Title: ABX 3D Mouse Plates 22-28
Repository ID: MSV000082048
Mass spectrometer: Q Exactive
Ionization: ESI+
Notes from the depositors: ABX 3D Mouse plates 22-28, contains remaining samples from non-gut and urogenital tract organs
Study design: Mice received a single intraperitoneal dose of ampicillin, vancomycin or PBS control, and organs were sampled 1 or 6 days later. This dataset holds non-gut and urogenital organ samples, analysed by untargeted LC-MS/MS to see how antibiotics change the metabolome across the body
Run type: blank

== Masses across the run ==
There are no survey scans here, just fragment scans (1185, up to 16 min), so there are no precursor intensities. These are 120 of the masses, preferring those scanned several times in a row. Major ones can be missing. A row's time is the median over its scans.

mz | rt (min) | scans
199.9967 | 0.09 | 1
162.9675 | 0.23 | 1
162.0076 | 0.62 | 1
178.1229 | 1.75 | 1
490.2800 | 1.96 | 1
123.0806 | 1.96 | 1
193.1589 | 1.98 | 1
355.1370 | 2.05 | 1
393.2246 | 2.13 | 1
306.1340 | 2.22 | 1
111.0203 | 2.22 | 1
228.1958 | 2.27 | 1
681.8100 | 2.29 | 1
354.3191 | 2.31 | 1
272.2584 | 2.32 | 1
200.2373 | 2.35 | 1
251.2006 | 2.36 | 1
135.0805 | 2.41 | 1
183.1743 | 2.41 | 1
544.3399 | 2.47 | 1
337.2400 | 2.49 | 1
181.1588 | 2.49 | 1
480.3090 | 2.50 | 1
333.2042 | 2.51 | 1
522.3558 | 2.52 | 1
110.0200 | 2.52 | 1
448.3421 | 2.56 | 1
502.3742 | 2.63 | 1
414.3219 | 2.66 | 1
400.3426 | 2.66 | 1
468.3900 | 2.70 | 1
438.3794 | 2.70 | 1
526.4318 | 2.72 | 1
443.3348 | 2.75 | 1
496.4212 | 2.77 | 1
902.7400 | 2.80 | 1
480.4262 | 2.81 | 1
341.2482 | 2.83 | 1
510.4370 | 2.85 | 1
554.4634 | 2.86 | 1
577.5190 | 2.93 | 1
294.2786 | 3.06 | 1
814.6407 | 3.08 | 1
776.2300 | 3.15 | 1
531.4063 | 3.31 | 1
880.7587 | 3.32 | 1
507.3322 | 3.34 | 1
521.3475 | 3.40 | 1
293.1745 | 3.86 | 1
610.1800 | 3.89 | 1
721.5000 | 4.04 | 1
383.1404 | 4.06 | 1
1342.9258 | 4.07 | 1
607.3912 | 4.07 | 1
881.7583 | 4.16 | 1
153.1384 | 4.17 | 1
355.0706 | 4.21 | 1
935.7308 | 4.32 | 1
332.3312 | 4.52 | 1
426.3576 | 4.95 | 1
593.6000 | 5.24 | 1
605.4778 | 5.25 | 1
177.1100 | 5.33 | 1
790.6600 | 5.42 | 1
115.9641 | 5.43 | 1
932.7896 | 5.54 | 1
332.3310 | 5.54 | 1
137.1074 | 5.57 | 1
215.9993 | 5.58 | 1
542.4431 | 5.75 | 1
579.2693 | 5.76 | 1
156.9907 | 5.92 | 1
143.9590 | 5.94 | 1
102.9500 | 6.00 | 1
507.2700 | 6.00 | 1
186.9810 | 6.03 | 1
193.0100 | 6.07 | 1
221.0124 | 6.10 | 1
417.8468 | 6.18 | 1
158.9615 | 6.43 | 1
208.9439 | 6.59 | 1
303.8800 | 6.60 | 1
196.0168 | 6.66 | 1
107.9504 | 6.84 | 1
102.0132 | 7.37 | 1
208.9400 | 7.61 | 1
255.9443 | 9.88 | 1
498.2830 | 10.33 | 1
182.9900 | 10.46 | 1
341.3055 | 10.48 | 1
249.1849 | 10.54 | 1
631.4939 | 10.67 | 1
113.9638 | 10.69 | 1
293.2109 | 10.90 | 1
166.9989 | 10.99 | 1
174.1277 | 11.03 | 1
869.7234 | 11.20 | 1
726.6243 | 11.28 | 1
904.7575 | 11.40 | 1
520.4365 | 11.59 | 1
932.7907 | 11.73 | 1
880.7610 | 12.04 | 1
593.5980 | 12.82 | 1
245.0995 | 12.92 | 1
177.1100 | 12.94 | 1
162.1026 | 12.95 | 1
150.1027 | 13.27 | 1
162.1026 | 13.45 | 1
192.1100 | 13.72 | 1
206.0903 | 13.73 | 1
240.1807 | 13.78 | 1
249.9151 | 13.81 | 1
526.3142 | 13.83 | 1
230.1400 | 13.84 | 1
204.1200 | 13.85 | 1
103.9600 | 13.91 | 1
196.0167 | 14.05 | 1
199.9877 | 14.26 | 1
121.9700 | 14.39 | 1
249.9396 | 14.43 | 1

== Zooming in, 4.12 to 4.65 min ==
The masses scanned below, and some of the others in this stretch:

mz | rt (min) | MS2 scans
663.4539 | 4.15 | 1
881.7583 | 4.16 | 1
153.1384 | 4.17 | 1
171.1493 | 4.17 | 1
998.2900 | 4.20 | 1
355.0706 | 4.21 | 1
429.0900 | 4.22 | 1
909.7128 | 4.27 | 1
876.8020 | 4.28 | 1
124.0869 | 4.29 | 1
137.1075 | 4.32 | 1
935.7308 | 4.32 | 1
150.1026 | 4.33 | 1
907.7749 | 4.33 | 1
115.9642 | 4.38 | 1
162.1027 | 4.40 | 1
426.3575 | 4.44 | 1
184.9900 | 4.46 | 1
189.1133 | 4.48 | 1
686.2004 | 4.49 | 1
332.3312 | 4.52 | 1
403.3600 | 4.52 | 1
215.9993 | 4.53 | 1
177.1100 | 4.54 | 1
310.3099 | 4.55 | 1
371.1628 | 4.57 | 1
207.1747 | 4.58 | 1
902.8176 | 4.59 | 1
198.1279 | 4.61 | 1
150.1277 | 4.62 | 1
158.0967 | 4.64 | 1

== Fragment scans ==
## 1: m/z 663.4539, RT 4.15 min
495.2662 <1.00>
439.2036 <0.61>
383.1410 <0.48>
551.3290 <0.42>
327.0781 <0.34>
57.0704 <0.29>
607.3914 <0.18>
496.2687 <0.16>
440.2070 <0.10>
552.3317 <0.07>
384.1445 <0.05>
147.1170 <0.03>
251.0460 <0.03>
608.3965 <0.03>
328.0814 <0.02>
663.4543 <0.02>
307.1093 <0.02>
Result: Tentative: Tris(2,4-di-tert-butylphenyl)phosphate (C42H63O4P, [M+H]+), CC(C)(C)c1ccc(OP(=O)(Oc2ccc(C(C)(C)C)cc2C(C)(C)C)Oc2ccc(C(C)(C)C)cc2C(C)(C)C)c(C(C)(C)C)c1, or a close isomer.
Peak formulas, by exact mass: m/z 327.0781 C18H16O4P+; m/z 383.1410 C22H24O4P+; m/z 439.2036 C26H32O4P+; m/z 495.2662 C30H40O4P+; m/z 551.3290 C34H48O4P+; m/z 607.3914 C38H56O4P+; m/z 663.4543 C42H64O4P+ precursor

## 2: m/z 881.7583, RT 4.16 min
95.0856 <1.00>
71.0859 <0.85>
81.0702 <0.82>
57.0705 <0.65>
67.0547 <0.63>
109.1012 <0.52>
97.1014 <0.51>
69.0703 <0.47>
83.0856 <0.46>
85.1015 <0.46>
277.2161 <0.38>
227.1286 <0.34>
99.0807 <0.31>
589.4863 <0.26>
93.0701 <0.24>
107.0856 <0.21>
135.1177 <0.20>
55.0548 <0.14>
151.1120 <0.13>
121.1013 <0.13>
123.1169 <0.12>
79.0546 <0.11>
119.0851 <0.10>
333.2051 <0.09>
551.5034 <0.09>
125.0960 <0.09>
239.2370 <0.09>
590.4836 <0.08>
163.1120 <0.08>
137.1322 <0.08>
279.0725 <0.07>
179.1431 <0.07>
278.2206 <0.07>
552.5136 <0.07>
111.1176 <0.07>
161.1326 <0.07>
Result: Ion formula probably C57H101O6+. Confidence 0.55.
Peak formulas, by exact mass: m/z 55.0548 C4H7+; m/z 57.0705 C4H9+; m/z 67.0547 C5H7+; m/z 69.0703 C5H9+; m/z 71.0859 C5H11+; m/z 79.0546 C6H7+; m/z 81.0702 C6H9+; m/z 83.0856 C6H11+; m/z 85.1015 C6H13+; m/z 93.0701 C7H9+; m/z 95.0856 C7H11+; m/z 97.1014 C7H13+; m/z 99.0807 C6H11O+; m/z 107.0856 C8H11+; m/z 109.1012 C8H13+; m/z 111.1176 C8H15+; m/z 119.0851 C9H11+; m/z 121.1013 C9H13+; m/z 123.1169 C9H15+; m/z 125.0960 C8H13O+; m/z 135.1177 C10H15+; m/z 137.1322 C10H17+; m/z 151.1120 C10H15O+; m/z 161.1326 C12H17+; m/z 163.1120 C11H15O+; m/z 179.1431 C12H19O+; m/z 227.1286 C12H19O4+; m/z 239.2370 C16H31O+; m/z 277.2161 C18H29O2+; m/z 333.2051 C20H29O4+; m/z 551.5034 C35H67O4+

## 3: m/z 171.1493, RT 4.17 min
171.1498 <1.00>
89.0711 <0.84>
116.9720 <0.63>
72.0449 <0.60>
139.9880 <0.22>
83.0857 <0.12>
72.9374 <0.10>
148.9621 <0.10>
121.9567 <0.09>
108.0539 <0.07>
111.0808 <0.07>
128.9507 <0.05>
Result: C9H19N2O+; most likely C9H18N2O as [M+H]+. No structure assigned. Confidence 0.94.
Structure candidates for C9H18N2O [M+H]+, most likely first: 33% 3-Cyclohexyl-1,1-dimethylurea, CN(C)C(=O)NC1CCCCC1; 67% none of these
Peak formulas, by exact mass: m/z 72.0449 C3H6NO+; m/z 83.0857 C6H11+; m/z 89.0711 C3H9N2O+; m/z 111.0808 C7H11O+; m/z 171.1498 C9H19N2O+ precursor

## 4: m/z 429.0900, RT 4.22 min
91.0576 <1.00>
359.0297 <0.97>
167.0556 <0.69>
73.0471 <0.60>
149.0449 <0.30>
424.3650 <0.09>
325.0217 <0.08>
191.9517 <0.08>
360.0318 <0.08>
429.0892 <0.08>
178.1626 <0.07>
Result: Reads as siloxane background ion. Confidence 0.95.

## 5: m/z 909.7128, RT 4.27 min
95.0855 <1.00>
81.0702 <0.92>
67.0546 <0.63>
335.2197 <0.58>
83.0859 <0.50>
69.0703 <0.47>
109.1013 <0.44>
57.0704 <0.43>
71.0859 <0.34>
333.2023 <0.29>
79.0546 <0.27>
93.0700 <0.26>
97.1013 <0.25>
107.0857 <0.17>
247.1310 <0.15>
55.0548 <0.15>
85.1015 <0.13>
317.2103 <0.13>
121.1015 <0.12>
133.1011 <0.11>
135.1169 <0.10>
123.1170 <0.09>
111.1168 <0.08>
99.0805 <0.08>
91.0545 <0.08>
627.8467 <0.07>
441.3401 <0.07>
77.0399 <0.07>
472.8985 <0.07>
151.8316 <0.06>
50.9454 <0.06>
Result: Small ions: 135.1169 C10H15+, 133.1011 C10H13+, 123.1170 C9H15+, 121.1015 C9H13+, 111.1168 C8H15+, 109.1013 C8H13+, 107.0857 C8H11+, 99.0805 C6H11O+, 97.1013 C7H13+, 95.0855 C7H11+, 93.0700 C7H9+, 91.0545 C7H7+, 85.1015 C6H13+, 83.0859 C6H11+, 81.0702 C6H9+, 79.0546 C6H7+, 71.0859 C5H11+, 69.0703 C5H9+, 67.0546 C5H7+, 57.0704 C4H9+, 55.0548 C4H7+. Formula: undetermined. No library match.

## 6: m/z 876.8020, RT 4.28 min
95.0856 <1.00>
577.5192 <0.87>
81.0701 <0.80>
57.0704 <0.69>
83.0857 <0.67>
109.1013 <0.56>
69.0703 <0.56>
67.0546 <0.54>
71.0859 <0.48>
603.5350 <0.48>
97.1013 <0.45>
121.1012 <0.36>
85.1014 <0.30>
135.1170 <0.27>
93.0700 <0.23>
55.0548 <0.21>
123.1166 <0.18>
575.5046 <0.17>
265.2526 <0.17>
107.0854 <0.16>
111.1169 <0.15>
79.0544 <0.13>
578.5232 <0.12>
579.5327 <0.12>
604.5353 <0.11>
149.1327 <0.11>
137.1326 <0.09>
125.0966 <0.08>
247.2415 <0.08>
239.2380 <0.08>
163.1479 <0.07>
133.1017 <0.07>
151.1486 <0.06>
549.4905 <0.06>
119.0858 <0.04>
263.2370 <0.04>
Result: [M+NH4]+ of TG 52:2, C55H102O6 (rule-based lipid annotation).
Peak formulas, by exact mass: m/z 55.0548 C4H7+; m/z 57.0704 C4H9+; m/z 67.0546 C5H7+; m/z 69.0703 C5H9+; m/z 71.0859 C5H11+; m/z 79.0544 C6H7+; m/z 81.0701 C6H9+; m/z 83.0857 C6H11+; m/z 85.1014 C6H13+; m/z 93.0700 C7H9+; m/z 95.0856 C7H11+; m/z 97.1013 C7H13+; m/z 107.0854 C8H11+; m/z 109.1013 C8H13+; m/z 111.1169 C8H15+; m/z 121.1012 C9H13+; m/z 123.1166 C9H15+; m/z 125.0966 C8H13O+; m/z 133.1017 C10H13+; m/z 135.1170 C10H15+; m/z 137.1326 C10H17+; m/z 149.1327 C11H17+; m/z 151.1486 C11H19+; m/z 163.1479 C12H19+; m/z 239.2380 C16H31O+; m/z 247.2415 C18H31+; m/z 265.2526 C18H33O+; m/z 549.4905 C35H65O4+; m/z 575.5046 C37H67O4+; m/z 577.5192 C37H69O4+; m/z 603.5350 C39H71O4+

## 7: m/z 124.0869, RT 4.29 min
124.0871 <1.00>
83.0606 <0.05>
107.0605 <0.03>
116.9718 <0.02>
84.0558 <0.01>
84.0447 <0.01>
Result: Composition C6H10N3+; not identified further. Confidence 1.00.
Peak formulas, by exact mass: m/z 83.0606 C4H7N2+; m/z 84.0558 C3H6N3+; m/z 107.0605 C6H7N2+; m/z 124.0871 C6H10N3+ precursor

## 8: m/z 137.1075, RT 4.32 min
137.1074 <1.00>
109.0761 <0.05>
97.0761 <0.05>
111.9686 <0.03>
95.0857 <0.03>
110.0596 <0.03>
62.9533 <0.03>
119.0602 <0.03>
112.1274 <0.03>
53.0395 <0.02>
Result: C8H13N2+; most likely C8H12N2 as [M+H]+. No structure assigned. Confidence 0.99.
Structure candidates for C8H12N2 [M+H]+, most likely first: 42% 2-ethyl-3,5-dimethylpyrazine, CCc1ncc(C)nc1C; 58% none of these
Peak formulas, by exact mass: m/z 53.0395 C4H5+; m/z 95.0857 C7H11+; m/z 97.0761 C5H9N2+; m/z 109.0761 C6H9N2+; m/z 137.1074 C8H13N2+ precursor

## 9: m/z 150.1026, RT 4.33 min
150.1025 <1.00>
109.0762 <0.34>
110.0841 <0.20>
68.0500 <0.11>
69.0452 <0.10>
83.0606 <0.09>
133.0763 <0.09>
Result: Composition C8H12N3+; not identified further. Confidence 1.00.
Peak formulas, by exact mass: m/z 68.0500 C4H6N+; m/z 69.0452 C3H5N2+; m/z 83.0606 C4H7N2+; m/z 109.0762 C6H9N2+; m/z 133.0763 C8H9N2+; m/z 150.1025 C8H12N3+ precursor

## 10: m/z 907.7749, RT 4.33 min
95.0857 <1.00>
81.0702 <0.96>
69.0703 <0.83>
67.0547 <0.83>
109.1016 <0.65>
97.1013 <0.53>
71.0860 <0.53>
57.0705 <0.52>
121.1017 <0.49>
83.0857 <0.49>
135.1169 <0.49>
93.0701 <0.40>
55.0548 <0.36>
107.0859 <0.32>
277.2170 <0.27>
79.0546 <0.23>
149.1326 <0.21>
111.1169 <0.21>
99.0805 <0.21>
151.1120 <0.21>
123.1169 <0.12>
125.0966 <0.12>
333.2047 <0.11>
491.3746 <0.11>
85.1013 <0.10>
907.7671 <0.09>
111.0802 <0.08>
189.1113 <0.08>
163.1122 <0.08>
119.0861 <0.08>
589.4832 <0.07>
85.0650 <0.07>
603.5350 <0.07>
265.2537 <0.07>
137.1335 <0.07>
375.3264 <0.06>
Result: Ion formula probably C57H104NaO6+.
Peak formulas, by exact mass: m/z 55.0548 C4H7+; m/z 57.0705 C4H9+; m/z 67.0547 C5H7+; m/z 69.0703 C5H9+; m/z 71.0860 C5H11+; m/z 79.0546 C6H7+; m/z 81.0702 C6H9+; m/z 83.0857 C6H11+; m/z 85.0650 C5H9O+; m/z 85.1013 C6H13+; m/z 93.0701 C7H9+; m/z 95.0857 C7H11+; m/z 97.1013 C7H13+; m/z 99.0805 C6H11O+; m/z 107.0859 C8H11+; m/z 109.1016 C8H13+; m/z 111.0802 C7H11O+; m/z 111.1169 C8H15+; m/z 119.0861 C9H11+; m/z 121.1017 C9H13+; m/z 123.1169 C9H15+; m/z 125.0966 C8H13O+; m/z 135.1169 C10H15+; m/z 137.1335 C10H17+; m/z 149.1326 C11H17+; m/z 151.1120 C10H15O+; m/z 163.1122 C11H15O+; m/z 265.2537 C18H33O+; m/z 277.2170 C18H29O2+; m/z 333.2047 C18H30NaO4+; m/z 375.3264 C25H43O2+; m/z 491.3746 C30H51O5+; m/z 907.7671 C57H104NaO6+ precursor

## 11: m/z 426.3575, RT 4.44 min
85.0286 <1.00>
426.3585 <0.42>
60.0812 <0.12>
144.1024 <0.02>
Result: Composition C25H48NO4+; not identified further. Confidence 1.00.
Peak formulas, by exact mass: m/z 60.0812 C3H10N+; m/z 85.0286 C4H5O2+; m/z 426.3585 C25H48NO4+ precursor

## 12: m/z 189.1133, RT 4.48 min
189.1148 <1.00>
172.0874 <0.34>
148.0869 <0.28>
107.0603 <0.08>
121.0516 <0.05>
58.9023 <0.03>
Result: Composition C10H13N4+; not identified further. Confidence 0.98.
Peak formulas, by exact mass: m/z 107.0603 C6H7N2+; m/z 121.0516 C5H5N4+; m/z 148.0869 C8H10N3+; m/z 172.0874 C10H10N3+; m/z 189.1148 C10H13N4+ precursor

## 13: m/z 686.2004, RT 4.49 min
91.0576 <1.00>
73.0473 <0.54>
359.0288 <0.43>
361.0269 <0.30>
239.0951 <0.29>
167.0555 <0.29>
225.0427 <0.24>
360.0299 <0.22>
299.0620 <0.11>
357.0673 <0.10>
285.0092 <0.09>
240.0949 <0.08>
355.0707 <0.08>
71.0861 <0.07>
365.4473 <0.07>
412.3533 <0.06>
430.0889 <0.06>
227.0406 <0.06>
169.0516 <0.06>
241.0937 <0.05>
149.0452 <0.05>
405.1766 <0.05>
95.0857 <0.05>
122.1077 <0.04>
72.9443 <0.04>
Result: Reads as siloxane background ion. Confidence 0.95.

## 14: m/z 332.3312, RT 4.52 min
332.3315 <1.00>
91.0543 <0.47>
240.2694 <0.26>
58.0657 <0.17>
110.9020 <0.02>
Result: Benzyl-dimethyl-tetradecylammonium, CCCCCCCCCCCCCC[N+](C)(C)Cc1ccccc1 or a close isomer (C23H42N, [M]+). Confidence 0.96. Class: Benzene and substituted derivatives.
Structure candidates for C23H42N [M]+, most likely first: 48% Benzyl-dimethyl-tetradecylammonium, CCCCCCCCCCCCCC[N+](C)(C)Cc1ccccc1; 52% none of these
Peak formulas, by exact mass: m/z 58.0657 C3H8N+; m/z 91.0543 C7H7+; m/z 240.2694 C16H34N+; m/z 332.3315 C23H42N+ precursor

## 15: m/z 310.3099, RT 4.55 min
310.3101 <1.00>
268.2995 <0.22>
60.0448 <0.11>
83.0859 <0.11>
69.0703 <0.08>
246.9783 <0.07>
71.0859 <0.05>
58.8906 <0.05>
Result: Composition C20H40NO+; not identified further. Confidence 0.99.
Structure candidates for C20H39NO [M+H]+, most likely first: 11% N-[(Z)-octadec-9-enyl]acetamide, CCCCCCCCC=CCCCCCCCCNC(C)=O; 89% none of these
Peak formulas, by exact mass: m/z 60.0448 C2H6NO+; m/z 69.0703 C5H9+; m/z 71.0859 C5H11+; m/z 83.0859 C6H11+; m/z 268.2995 C18H38N+; m/z 310.3101 C20H40NO+ precursor

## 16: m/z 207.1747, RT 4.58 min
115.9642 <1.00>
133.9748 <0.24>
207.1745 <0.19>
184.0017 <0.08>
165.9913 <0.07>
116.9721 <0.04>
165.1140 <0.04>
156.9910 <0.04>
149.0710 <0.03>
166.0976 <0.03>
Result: Ion formula probably C14H23O+. This spectrum alone may not be enough to confirm it. Some main peaks are unassigned, so the spectrum may be mixed.

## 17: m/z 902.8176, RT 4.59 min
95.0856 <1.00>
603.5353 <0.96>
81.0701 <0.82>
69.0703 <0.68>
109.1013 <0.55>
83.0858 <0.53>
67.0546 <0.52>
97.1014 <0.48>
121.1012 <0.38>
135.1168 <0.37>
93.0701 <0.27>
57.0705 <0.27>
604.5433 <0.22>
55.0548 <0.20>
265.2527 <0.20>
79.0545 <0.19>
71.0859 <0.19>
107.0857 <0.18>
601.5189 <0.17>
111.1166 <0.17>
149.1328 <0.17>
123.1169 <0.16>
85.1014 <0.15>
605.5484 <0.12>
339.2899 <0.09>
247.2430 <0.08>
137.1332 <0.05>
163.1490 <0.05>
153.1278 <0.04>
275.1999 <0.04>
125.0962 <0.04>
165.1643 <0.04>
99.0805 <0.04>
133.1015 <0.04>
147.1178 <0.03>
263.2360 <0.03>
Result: Lipid: TG 54:3 (C57H104O6, [M+NH4]+).
Peak formulas, by exact mass: m/z 55.0548 C4H7+; m/z 57.0705 C4H9+; m/z 67.0546 C5H7+; m/z 69.0703 C5H9+; m/z 71.0859 C5H11+; m/z 79.0545 C6H7+; m/z 81.0701 C6H9+; m/z 83.0858 C6H11+; m/z 85.1014 C6H13+; m/z 93.0701 C7H9+; m/z 95.0856 C7H11+; m/z 97.1014 C7H13+; m/z 107.0857 C8H11+; m/z 109.1013 C8H13+; m/z 111.1166 C8H15+; m/z 121.1012 C9H13+; m/z 123.1169 C9H15+; m/z 135.1168 C10H15+; m/z 137.1332 C10H17+; m/z 149.1328 C11H17+; m/z 153.1278 C10H17O+; m/z 163.1490 C12H19+; m/z 247.2430 C18H31+; m/z 265.2527 C18H33O+; m/z 275.1999 C18H27O2+; m/z 339.2899 C21H39O3+; m/z 601.5189 C39H69O4+; m/z 603.5353 C39H71O4+; m/z 604.5433 C39H72O4+•

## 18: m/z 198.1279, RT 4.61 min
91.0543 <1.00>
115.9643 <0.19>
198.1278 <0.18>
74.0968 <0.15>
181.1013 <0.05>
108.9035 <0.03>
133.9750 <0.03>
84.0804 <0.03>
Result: Composition C14H16N+; not identified further. Confidence 1.00.
Peak formulas, by exact mass: m/z 91.0543 C7H7+; m/z 181.1013 C14H13+; m/z 198.1278 C14H16N+ precursor

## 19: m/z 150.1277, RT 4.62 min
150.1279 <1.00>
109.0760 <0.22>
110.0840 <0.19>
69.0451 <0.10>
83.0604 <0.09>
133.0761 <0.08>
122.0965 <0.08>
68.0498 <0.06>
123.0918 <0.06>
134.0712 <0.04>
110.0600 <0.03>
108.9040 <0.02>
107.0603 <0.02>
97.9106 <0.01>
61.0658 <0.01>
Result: Composition C10H16N+; not identified further.

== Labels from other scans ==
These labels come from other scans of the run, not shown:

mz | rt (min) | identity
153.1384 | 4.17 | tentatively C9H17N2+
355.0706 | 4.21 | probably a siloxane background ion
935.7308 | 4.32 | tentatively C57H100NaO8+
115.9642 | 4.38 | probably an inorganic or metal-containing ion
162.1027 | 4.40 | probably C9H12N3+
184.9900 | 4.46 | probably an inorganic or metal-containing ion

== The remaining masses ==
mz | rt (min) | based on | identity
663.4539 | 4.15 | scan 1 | tentatively Tris(2,4-di-tert-butylphenyl)phosphate or an isomer, C42H63O4P [M+H]+, usually a lab contaminant
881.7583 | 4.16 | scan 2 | tentatively C57H101O6+
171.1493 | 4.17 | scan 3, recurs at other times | probably C9H18N2O [M+H]+ (perhaps background, or a peak's tail)
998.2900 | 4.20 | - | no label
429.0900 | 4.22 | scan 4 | probably a siloxane background ion
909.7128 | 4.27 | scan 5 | no label
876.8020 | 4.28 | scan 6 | TG 52:2, C55H102O6 [M+NH4]+
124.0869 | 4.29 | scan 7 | C6H10N3+
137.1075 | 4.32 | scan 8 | probably C8H12N2 [M+H]+
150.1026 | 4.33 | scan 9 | C8H12N3+
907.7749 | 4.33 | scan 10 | tentatively C57H104NaO6+
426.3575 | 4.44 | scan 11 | C25H48NO4+
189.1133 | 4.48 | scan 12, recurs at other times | C10H13N4+ (perhaps background, or a peak's tail)
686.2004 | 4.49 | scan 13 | probably a siloxane background ion
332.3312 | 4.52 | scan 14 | Benzyl-dimethyl-tetradecylammonium or an isomer, C23H42N [M]+, usually a lab contaminant
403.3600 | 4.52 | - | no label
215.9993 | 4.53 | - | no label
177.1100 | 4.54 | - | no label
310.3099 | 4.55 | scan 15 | C20H40NO+
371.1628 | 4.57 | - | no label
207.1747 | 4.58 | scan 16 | tentatively C14H23O+ (the spectrum may be mixed)
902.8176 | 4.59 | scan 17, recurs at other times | TG 54:3, C57H104O6 [M+NH4]+ (perhaps background, or a peak's tail)
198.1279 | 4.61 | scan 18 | C14H16N+
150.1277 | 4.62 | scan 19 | probably C10H16N+
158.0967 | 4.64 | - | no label